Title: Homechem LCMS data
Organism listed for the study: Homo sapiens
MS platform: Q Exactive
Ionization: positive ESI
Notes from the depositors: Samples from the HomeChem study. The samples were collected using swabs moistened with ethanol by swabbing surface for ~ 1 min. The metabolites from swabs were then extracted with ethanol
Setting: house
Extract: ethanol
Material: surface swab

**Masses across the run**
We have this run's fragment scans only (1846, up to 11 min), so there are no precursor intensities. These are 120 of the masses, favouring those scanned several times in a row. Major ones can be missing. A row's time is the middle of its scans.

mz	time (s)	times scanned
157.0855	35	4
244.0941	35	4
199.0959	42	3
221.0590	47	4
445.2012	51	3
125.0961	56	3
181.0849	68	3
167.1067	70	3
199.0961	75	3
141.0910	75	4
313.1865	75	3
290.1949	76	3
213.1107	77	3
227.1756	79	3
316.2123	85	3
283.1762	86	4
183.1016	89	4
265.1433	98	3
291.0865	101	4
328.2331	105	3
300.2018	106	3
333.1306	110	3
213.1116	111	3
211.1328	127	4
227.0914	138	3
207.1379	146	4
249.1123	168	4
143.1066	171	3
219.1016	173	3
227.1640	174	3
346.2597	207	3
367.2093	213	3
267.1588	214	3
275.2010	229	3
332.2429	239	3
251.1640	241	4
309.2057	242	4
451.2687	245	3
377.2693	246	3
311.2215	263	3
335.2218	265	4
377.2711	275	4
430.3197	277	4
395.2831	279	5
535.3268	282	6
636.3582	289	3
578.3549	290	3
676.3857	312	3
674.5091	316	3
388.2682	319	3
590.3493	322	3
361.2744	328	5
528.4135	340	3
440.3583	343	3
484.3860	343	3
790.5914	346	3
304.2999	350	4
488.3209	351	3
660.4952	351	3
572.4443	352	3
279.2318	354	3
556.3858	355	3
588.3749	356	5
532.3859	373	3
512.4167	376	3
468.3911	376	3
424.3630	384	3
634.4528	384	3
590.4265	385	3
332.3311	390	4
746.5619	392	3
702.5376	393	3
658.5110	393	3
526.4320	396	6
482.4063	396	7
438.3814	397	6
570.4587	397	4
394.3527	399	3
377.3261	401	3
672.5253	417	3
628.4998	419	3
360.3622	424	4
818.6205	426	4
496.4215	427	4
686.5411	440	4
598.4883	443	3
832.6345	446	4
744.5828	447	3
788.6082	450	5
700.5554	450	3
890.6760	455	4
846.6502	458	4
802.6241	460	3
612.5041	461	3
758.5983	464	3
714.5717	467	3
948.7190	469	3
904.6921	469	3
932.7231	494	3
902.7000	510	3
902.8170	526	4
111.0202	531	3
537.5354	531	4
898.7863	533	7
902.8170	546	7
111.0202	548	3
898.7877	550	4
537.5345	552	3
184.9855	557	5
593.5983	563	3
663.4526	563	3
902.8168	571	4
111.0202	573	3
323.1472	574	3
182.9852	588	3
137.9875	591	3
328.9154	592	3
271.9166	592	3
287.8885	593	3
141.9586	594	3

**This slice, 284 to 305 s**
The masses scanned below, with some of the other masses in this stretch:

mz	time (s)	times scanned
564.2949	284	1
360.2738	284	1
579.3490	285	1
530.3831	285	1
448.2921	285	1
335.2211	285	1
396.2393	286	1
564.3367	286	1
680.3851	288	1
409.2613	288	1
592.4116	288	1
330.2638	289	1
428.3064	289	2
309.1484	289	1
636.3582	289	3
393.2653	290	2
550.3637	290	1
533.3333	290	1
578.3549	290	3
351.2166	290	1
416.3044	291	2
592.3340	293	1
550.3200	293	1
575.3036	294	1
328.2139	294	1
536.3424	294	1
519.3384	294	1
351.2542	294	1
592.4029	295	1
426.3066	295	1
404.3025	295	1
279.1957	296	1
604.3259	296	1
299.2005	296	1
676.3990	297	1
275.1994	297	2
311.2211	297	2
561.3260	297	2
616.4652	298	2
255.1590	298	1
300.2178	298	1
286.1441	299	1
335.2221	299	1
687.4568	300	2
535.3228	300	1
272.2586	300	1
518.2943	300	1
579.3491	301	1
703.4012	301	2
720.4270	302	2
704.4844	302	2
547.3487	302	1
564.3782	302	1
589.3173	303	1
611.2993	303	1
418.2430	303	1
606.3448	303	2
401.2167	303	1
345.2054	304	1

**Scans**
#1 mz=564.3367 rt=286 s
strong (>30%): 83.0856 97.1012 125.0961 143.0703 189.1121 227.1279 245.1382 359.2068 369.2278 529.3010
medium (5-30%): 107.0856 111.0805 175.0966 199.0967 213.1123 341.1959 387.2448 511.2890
Tentative composition C27H50NO11+.
Peak assignments: 529.3010 C27H45O10+ (H2O + NH3 lost); 511.2890 C27H43O9+ (2 H2O + NH3 lost); 369.2278 C20H33O6+ (C7H17NO5 lost); 359.2068 C18H31O7+; 341.1959 C18H29O6+; 245.1382 C12H21O5+; 227.1279 C12H19O4+; 213.1123 C11H17O4+; 199.0967 C10H15O4+; 189.1121 C9H17O4+; 175.0966 C8H15O4+; 143.0703 C7H11O3+; 125.0961 C8H13O+; 111.0805 C7H11O+; 107.0856 C8H11+; 97.1012 C7H13+; 83.0856 C6H11+

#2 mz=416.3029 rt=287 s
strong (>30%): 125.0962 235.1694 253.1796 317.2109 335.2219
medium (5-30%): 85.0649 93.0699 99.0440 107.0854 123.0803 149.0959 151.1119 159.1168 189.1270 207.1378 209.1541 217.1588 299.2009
By mass alone: 159.1168 C12H15+, 151.1119 C10H15O+, 149.0959 C10H13O+, 125.0962 C8H13O+, 123.0803 C8H11O+, 107.0854 C8H11+, 99.0440 C5H7O2+, 93.0699 C7H9+, 85.0649 C5H9O+.

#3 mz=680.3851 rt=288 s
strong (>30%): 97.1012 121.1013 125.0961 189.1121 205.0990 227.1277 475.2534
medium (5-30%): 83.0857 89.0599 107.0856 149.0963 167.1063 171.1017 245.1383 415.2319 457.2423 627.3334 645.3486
C32H58NO14+; most likely C32H54O14 as [M+NH4]+. No structure assigned.
Peak assignments: 645.3486 C32H53O13+ (H2O + NH3 lost); 475.2534 C23H39O10+; 457.2423 C23H37O9+; 415.2319 C21H35O8+; 245.1383 C12H21O5+; 227.1277 C12H19O4+; 189.1121 C9H17O4+; 171.1017 C9H15O3+; 167.1063 C10H15O2+; 149.0963 C10H13O+; 125.0961 C8H13O+; 121.1013 C9H13+; 107.0856 C8H11+; 97.1012 C7H13+; 89.0599 C4H9O2+; 83.0857 C6H11+

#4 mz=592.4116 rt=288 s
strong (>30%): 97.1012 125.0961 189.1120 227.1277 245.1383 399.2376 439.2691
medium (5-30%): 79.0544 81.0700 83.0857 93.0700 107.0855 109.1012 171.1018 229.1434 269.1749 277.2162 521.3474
By mass alone: 171.1018 C9H15O3+, 125.0961 C8H13O+, 109.1012 C8H13+, 107.0855 C8H11+, 97.1012 C7H13+, 93.0700 C7H9+, 83.0857 C6H11+, 81.0700 C6H9+, 79.0544 C6H7+.

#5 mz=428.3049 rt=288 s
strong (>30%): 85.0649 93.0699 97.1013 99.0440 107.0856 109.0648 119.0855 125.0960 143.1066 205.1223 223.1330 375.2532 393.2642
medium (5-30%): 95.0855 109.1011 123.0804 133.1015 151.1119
By mass alone: 151.1119 C10H15O+, 143.1066 C8H15O2+, 133.1015 C10H13+, 125.0960 C8H13O+, 123.0804 C8H11O+, 119.0855 C9H11+, 109.1011 C8H13+, 109.0648 C7H9O+, 107.0856 C8H11+, 99.0440 C5H7O2+, 97.1013 C7H13+, 95.0855 C7H11+, 93.0699 C7H9+, 85.0649 C5H9O+.

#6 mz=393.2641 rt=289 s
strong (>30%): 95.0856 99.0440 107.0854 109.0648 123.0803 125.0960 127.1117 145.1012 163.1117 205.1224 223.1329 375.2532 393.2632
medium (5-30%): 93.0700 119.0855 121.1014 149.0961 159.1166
Tentative composition C23H37O5+. This scan alone may not settle the call.
Peak assignments: 393.2632 C23H37O5+ precursor; 375.2532 C23H35O4+ (H2O lost); 223.1329 C13H19O3+ (C10H18O2 lost); 205.1224 C13H17O2+ (C10H20O3 lost); 163.1117 C11H15O+; 159.1166 C12H15+; 149.0961 C10H13O+; 145.1012 C11H13+; 127.1117 C8H15O+; 125.0960 C8H13O+; 123.0803 C8H11O+; 121.1014 C9H13+; 119.0855 C9H11+; 109.0648 C7H9O+; 107.0854 C8H11+; 99.0440 C5H7O2+; 95.0856 C7H11+; 93.0700 C7H9+

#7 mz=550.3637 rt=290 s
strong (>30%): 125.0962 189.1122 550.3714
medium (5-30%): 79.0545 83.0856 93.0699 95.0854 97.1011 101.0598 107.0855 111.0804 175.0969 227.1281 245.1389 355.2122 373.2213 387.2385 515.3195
By mass alone: 125.0962 C8H13O+, 111.0804 C7H11O+, 107.0855 C8H11+, 101.0598 C5H9O2+, 97.1011 C7H13+, 95.0854 C7H11+, 93.0699 C7H9+, 83.0856 C6H11+, 79.0545 C6H7+.

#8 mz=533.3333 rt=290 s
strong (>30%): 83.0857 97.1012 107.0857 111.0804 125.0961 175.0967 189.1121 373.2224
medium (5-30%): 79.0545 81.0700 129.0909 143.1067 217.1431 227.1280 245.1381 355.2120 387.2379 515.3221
Tentative composition C27H49O10+.
Peak assignments: 515.3221 C27H47O9+ (H2O lost); 387.2379 C20H35O7+ (C7H14O3 lost); 373.2224 C19H33O7+ (C8H16O3 lost); 355.2120 C19H31O6+ (C8H18O4 lost); 245.1381 C12H21O5+; 227.1280 C12H19O4+; 217.1431 C11H21O4+; 189.1121 C9H17O4+; 175.0967 C8H15O4+; 143.1067 C8H15O2+; 129.0909 C7H13O2+; 125.0961 C8H13O+; 111.0804 C7H11O+; 107.0857 C8H11+; 97.1012 C7H13+; 83.0857 C6H11+; 81.0700 C6H9+; 79.0545 C6H7+

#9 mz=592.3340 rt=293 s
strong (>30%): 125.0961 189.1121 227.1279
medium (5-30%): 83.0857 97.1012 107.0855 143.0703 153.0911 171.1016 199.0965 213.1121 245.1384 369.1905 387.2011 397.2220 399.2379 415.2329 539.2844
Tentative composition C28H50NO12+.
Peak assignments: 539.2844 C28H43O10+ (2 H2O + NH3 lost); 415.2329 C21H35O8+ (C7H15NO4 lost); 399.2379 C21H35O7+ (C7H15NO5 lost); 397.2220 C21H33O7+ (C7H17NO5 lost); 387.2011 C19H31O8+; 369.1905 C19H29O7+; 245.1384 C12H21O5+; 227.1279 C12H19O4+; 213.1121 C11H17O4+; 199.0965 C10H15O4+; 189.1121 C9H17O4+; 171.1016 C9H15O3+; 153.0911 C9H13O2+; 143.0703 C7H11O3+; 125.0961 C8H13O+; 107.0855 C8H11+; 97.1012 C7H13+; 83.0857 C6H11+

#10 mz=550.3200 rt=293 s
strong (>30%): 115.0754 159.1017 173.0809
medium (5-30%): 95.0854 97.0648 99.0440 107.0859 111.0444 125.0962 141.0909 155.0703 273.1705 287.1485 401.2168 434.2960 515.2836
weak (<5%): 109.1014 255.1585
Tentative composition C24H49NNaO11+. Another ion of the same compound would help confirm this.
Peak assignments: 287.1485 C14H23O6+; 273.1705 C14H25O5+; 255.1585 C14H23O4+; 173.0809 C8H13O4+; 159.1017 C8H15O3+; 155.0703 C8H11O3+; 141.0909 C8H13O2+; 125.0962 C8H13O+; 115.0754 C6H11O2+; 111.0444 C6H7O2+; 109.1014 C8H13+; 107.0859 C8H11+; 99.0440 C5H7O2+; 97.0648 C6H9O+; 95.0854 C7H11+

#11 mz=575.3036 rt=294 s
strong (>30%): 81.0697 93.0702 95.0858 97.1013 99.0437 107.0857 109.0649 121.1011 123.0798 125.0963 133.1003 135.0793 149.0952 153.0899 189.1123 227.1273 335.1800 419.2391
Tentative composition C28H47O12+.
Peak assignments: 227.1273 C12H19O4+; 189.1123 C9H17O4+; 149.0952 C10H13O+; 133.1003 C10H13+; 125.0963 C8H13O+; 123.0798 C8H11O+; 121.1011 C9H13+; 109.0649 C7H9O+; 107.0857 C8H11+; 99.0437 C5H7O2+; 97.1013 C7H13+; 95.0858 C7H11+; 93.0702 C7H9+; 81.0697 C6H9+

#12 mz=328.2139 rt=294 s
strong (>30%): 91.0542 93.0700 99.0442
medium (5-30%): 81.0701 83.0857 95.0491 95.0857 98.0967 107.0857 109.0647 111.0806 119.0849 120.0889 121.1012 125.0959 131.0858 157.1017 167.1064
C17H30NO5+; most likely C17H26O5 as [M+NH4]+. No structure assigned.
Peak assignments: 167.1064 C10H15O2+ (C7H15NO3 lost); 157.1017 C12H13+; 131.0858 C10H11+; 125.0959 C8H13O+; 121.1012 C9H13+; 119.0849 C9H11+; 111.0806 C7H11O+; 109.0647 C7H9O+; 107.0857 C8H11+; 99.0442 C5H7O2+; 95.0857 C7H11+; 95.0491 C6H7O+; 93.0700 C7H9+; 91.0542 C7H7+; 83.0857 C6H11+; 81.0701 C6H9+

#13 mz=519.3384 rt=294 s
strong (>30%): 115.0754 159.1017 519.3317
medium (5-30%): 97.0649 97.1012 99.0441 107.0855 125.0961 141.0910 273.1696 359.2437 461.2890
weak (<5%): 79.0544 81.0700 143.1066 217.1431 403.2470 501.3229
By mass alone: 159.1017 C8H15O3+, 141.0910 C8H13O2+, 125.0961 C8H13O+, 115.0754 C6H11O2+, 107.0855 C8H11+, 99.0441 C5H7O2+, 97.1012 C7H13+, 97.0649 C6H9O+.

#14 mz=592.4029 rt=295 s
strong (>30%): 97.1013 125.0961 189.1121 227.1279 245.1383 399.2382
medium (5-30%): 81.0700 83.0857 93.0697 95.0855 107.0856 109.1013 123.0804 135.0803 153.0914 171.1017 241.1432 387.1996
Tentative composition C30H58NO10+.
Peak assignments: 245.1383 C12H21O5+; 241.1432 C13H21O4+; 227.1279 C12H19O4+; 189.1121 C9H17O4+; 171.1017 C9H15O3+; 153.0914 C9H13O2+; 135.0803 C9H11O+; 125.0961 C8H13O+; 123.0804 C8H11O+; 109.1013 C8H13+; 107.0856 C8H11+; 97.1013 C7H13+; 95.0855 C7H11+; 93.0697 C7H9+; 83.0857 C6H11+; 81.0700 C6H9+

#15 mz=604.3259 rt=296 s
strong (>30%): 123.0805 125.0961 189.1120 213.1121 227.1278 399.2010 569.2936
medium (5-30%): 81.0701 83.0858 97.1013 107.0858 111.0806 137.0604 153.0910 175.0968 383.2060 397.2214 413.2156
By mass alone: 125.0961 C8H13O+, 123.0805 C8H11O+, 111.0806 C7H11O+, 107.0858 C8H11+, 97.1013 C7H13+, 83.0858 C6H11+, 81.0701 C6H9+.

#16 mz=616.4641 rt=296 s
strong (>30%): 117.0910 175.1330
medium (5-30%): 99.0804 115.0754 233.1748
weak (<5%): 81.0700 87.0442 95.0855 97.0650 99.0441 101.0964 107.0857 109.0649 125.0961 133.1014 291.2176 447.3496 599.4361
[M+NH4]+ of C30H62O11; best candidate, uncertain: PPG (10), CC(O)COC(C)COC(C)COC(C)COC(C)COC(C)COC(C)COC(C)COC(C)COC(C)CO.
Possible structures for C30H62O11 [M+NH4]+ (probability): PPG (10), CC(O)COC(C)COC(C)COC(C)COC(C)COC(C)COC(C)COC(C)COC(C)COC(C)CO, p=0.68; CC(O)COC(C)COC(C)COC(C)COC(C)COCC(C)OCC(C)OCC(C)OCC(C)OCC(C)O, p=0.07; other, p=0.25
Peak assignments: 233.1748 C12H25O4+; 175.1330 C9H19O3+; 117.0910 C6H13O2+; 115.0754 C6H11O2+; 101.0964 C6H13O+; 99.0804 C6H11O+; 97.0650 C6H9O+

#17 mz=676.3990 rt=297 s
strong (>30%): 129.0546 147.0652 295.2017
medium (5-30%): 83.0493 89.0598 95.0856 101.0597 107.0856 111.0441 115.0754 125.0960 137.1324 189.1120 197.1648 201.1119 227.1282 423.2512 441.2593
By mass alone: 147.0652 C6H11O4+, 137.1324 C10H17+, 129.0546 C6H9O3+, 125.0960 C8H13O+, 115.0754 C6H11O2+, 111.0441 C6H7O2+, 107.0856 C8H11+, 101.0597 C5H9O2+, 95.0856 C7H11+, 89.0598 C4H9O2+, 83.0493 C5H7O+.

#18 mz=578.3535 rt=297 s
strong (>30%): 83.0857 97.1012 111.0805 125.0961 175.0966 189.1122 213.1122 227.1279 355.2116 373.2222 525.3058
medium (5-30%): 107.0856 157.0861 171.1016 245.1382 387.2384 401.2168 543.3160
Tentative composition C28H52NO11+.
Peak assignments: 543.3160 C28H47O10+ (H2O + NH3 lost); 525.3058 C28H45O9+ (2 H2O + NH3 lost); 401.2168 C20H33O8+ (C8H19NO3 lost); 387.2384 C20H35O7+ (C8H17NO4 lost); 373.2222 C19H33O7+; 355.2116 C19H31O6+; 245.1382 C12H21O5+; 227.1279 C12H19O4+; 213.1122 C11H17O4+; 189.1122 C9H17O4+; 175.0966 C8H15O4+; 171.1016 C9H15O3+; 157.0861 C8H13O3+; 125.0961 C8H13O+; 111.0805 C7H11O+; 107.0856 C8H11+; 97.1012 C7H13+; 83.0857 C6H11+

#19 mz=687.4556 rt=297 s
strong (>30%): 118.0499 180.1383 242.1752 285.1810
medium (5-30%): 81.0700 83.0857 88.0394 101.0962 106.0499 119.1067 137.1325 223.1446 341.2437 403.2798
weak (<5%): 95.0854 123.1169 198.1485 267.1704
C34H63N4O10+; most likely C34H62N4O10 as [M+H]+. No structure assigned.
Possible structures for C34H62N4O10 [M+H]+ (probability): CC1(C)CC(NC(=O)OCCCCCCOC(=O)NC2CC(C)(C)CC(C)(CNC(=O)OCCO)C2)CC(C)(CNC(=O)OCCO)C1 (in silico), p=0.15; CC1(C)CC(NC(=O)OCCO)CC(C)(CNC(=O)OCCCCCCOC(=O)NCC2(C)CC(NC(=O)OCCO)CC(C)(C)C2)C1 (in silico), p=0.03; other, p=0.82
Peak assignments: 403.2798 C20H39N2O6+; 341.2437 C18H33N2O4+; 285.1810 C14H25N2O4+; 242.1752 C13H24NO3+; 223.1446 C12H19N2O2+; 180.1383 C11H18NO+; 137.1325 C10H17+; 119.1067 C6H15O2+; 118.0499 C4H8NO3+; 106.0499 C3H8NO3+; 101.0962 C6H13O+; 88.0394 C3H6NO2+; 83.0857 C6H11+; 81.0700 C6H9+

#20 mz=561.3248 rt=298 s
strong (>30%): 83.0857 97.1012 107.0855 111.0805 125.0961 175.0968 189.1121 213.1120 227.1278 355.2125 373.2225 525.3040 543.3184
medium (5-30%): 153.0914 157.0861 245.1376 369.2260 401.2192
Tentative composition C28H49O11+.
Peak assignments: 543.3184 C28H47O10+ (H2O lost); 525.3040 C28H45O9+ (2 H2O lost); 373.2225 C19H33O7+ (C9H16O4 lost); 369.2260 C20H33O6+ (C8H16O5 lost); 355.2125 C19H31O6+; 245.1376 C12H21O5+; 227.1278 C12H19O4+; 213.1120 C11H17O4+; 189.1121 C9H17O4+; 175.0968 C8H15O4+; 157.0861 C8H13O3+; 153.0914 C9H13O2+; 125.0961 C8H13O+; 111.0805 C7H11O+; 107.0855 C8H11+; 97.1012 C7H13+; 83.0857 C6H11+

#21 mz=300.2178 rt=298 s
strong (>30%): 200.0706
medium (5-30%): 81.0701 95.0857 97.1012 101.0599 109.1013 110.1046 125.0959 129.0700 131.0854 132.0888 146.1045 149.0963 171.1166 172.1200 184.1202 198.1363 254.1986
By mass alone: 125.0959 C8H13O+, 109.1013 C8H13+, 101.0599 C5H9O2+, 97.1012 C7H13+, 95.0857 C7H11+, 81.0701 C6H9+.

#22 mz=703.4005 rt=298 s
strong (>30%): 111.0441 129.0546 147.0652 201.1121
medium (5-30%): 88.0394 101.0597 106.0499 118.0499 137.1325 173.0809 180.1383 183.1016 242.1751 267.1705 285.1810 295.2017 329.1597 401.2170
By mass alone: 147.0652 C6H11O4+, 137.1325 C10H17+, 129.0546 C6H9O3+, 118.0499 C4H8NO3+, 111.0441 C6H7O2+, 106.0499 C3H8NO3+, 101.0597 C5H9O2+, 88.0394 C3H6NO2+. Formula candidates: C34H59N2O13+, score 0.37.

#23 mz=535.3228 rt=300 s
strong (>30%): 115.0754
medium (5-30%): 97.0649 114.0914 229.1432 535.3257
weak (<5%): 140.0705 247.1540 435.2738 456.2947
Tentative composition C28H48NaO8+. This scan alone may not settle the call.
Peak assignments: 535.3257 C28H48NaO8+ precursor; 229.1432 C12H21O4+; 115.0754 C6H11O2+; 97.0649 C6H9O+

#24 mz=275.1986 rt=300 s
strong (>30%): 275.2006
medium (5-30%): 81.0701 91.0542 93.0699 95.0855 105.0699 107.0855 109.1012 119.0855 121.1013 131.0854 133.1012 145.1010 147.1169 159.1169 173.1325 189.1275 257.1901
By mass alone: 159.1169 C12H15+, 145.1010 C11H13+, 133.1012 C10H13+, 131.0854 C10H11+, 121.1013 C9H13+, 119.0855 C9H11+, 109.1012 C8H13+, 107.0855 C8H11+, 105.0699 C8H9+, 95.0855 C7H11+, 93.0699 C7H9+, 91.0542 C7H7+, 81.0701 C6H9+.

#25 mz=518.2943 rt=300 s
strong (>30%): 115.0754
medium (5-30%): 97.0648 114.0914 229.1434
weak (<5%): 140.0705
Tentative composition C23H45NNaO10+. Another ion of the same compound would help confirm this.
Peak assignments: 229.1434 C12H21O4+; 115.0754 C6H11O2+; 114.0914 C6H12NO+; 97.0648 C6H9O+

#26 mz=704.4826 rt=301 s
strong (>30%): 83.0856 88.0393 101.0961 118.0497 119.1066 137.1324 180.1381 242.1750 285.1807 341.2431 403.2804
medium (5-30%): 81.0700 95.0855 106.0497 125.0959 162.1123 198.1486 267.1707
Comes out with scan 19, and the two masses fit one molecule, C34H62N4O10, as [M+H]+ there and [M+NH4]+ here. Going by this scan only: By mass alone: 162.1123 C7H16NO3+, 137.1324 C10H17+, 125.0959 C8H13O+, 119.1066 C6H15O2+, 118.0497 C4H8NO3+, 106.0497 C3H8NO3+, 101.0961 C6H13O+, 95.0855 C7H11+, 88.0393 C3H6NO2+, 83.0856 C6H11+, 81.0700 C6H9+.

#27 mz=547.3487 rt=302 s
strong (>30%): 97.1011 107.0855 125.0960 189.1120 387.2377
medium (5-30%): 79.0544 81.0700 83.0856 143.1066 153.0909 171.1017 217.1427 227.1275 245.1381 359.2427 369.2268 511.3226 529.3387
C28H51O10+; most likely C28H50O10 as [M+H]+. No structure assigned.
Peak assignments: 529.3387 C28H49O9+ (H2O lost); 387.2377 C20H35O7+ (C8H16O3 lost); 369.2268 C20H33O6+ (C8H18O4 lost); 359.2427 C19H35O6+ (C9H16O4 lost); 245.1381 C12H21O5+; 227.1275 C12H19O4+; 217.1427 C11H21O4+; 189.1120 C9H17O4+; 171.1017 C9H15O3+; 153.0909 C9H13O2+; 143.1066 C8H15O2+; 125.0960 C8H13O+; 107.0855 C8H11+; 97.1011 C7H13+; 83.0856 C6H11+; 81.0700 C6H9+; 79.0544 C6H7+

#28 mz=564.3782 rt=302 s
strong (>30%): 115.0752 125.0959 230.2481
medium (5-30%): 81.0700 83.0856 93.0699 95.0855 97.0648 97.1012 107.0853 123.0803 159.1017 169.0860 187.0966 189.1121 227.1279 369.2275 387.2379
By mass alone: 159.1017 C8H15O3+, 125.0959 C8H13O+, 123.0803 C8H11O+, 115.0752 C6H11O2+, 107.0853 C8H11+, 97.1012 C7H13+, 97.0648 C6H9O+, 95.0855 C7H11+, 93.0699 C7H9+, 83.0856 C6H11+, 81.0700 C6H9+.

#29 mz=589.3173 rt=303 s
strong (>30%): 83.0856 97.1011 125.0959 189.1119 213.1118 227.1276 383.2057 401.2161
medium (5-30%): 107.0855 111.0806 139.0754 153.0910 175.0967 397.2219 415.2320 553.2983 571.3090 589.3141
By mass alone: 125.0959 C8H13O+, 111.0806 C7H11O+, 107.0855 C8H11+, 97.1011 C7H13+, 83.0856 C6H11+.

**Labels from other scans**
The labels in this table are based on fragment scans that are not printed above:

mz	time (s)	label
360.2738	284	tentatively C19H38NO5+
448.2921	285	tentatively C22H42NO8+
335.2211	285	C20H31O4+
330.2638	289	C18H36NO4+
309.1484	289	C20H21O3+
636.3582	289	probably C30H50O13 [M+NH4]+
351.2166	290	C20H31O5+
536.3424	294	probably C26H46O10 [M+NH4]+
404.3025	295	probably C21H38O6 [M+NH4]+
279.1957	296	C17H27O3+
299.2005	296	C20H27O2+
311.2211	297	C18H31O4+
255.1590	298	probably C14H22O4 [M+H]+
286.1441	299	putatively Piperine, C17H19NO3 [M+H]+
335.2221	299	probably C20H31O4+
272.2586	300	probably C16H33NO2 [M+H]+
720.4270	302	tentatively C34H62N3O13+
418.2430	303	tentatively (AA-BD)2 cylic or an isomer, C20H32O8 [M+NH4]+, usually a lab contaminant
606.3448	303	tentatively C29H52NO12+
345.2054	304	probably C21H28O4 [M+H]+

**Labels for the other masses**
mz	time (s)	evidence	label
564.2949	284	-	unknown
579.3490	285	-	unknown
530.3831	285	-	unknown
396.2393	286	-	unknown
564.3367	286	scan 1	tentatively C27H50NO11+
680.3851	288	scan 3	probably C32H54O14 [M+NH4]+
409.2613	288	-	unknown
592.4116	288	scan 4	unknown
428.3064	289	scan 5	unknown
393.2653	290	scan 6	tentatively C23H37O5+
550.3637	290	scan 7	unknown
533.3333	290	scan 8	tentatively C27H49O10+
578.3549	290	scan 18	tentatively C28H52NO11+
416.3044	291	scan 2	unknown
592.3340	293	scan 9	tentatively C28H50NO12+
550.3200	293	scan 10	tentatively C24H49NNaO11+
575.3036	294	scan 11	tentatively C28H47O12+
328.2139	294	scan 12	probably C17H26O5 [M+NH4]+
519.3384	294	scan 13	unknown
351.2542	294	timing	probably [M+H-2H2O]+ of the molecule that gives 404.3025 (C21H38O6)
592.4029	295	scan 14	tentatively C30H58NO10+
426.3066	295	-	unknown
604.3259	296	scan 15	unknown
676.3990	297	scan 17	unknown
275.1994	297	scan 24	unknown
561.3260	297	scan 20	tentatively C28H49O11+
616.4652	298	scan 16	tentatively PPG (10), C30H62O11 [M+NH4]+, usually a lab contaminant
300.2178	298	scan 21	unknown
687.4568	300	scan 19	probably C34H62N4O10 [M+H]+
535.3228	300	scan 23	tentatively C28H48NaO8+
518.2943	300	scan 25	tentatively C23H45NNaO10+
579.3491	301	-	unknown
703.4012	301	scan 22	unknown
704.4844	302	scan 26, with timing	probably [M+NH4]+ of the molecule that gives 687.4568 (C34H62N4O10)
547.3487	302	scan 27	probably C28H50O10 [M+H]+
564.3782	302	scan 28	unknown
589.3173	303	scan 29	unknown
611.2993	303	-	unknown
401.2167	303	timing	probably [M+H]+ of the molecule that gives 418.2430 (tentatively (AA-BD)2 cylic or an isomer), usually a lab contaminant

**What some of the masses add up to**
- At 295 s, 2 masses probably come from one molecule, C21H38O6: 404.3025 [M+NH4]+ and 351.2542 [M+H-2H2O]+.
- At 300 s, 2 masses probably come from one molecule, C34H62N4O10: 687.4568 [M+H]+ and 704.4844 [M+NH4]+.
- At 303 s, 2 masses probably come from one molecule, tentatively (AA-BD)2 cylic or an isomer (C20H32O8), usually a lab contaminant: 418.2430 [M+NH4]+ and 401.2167 [M+H]+.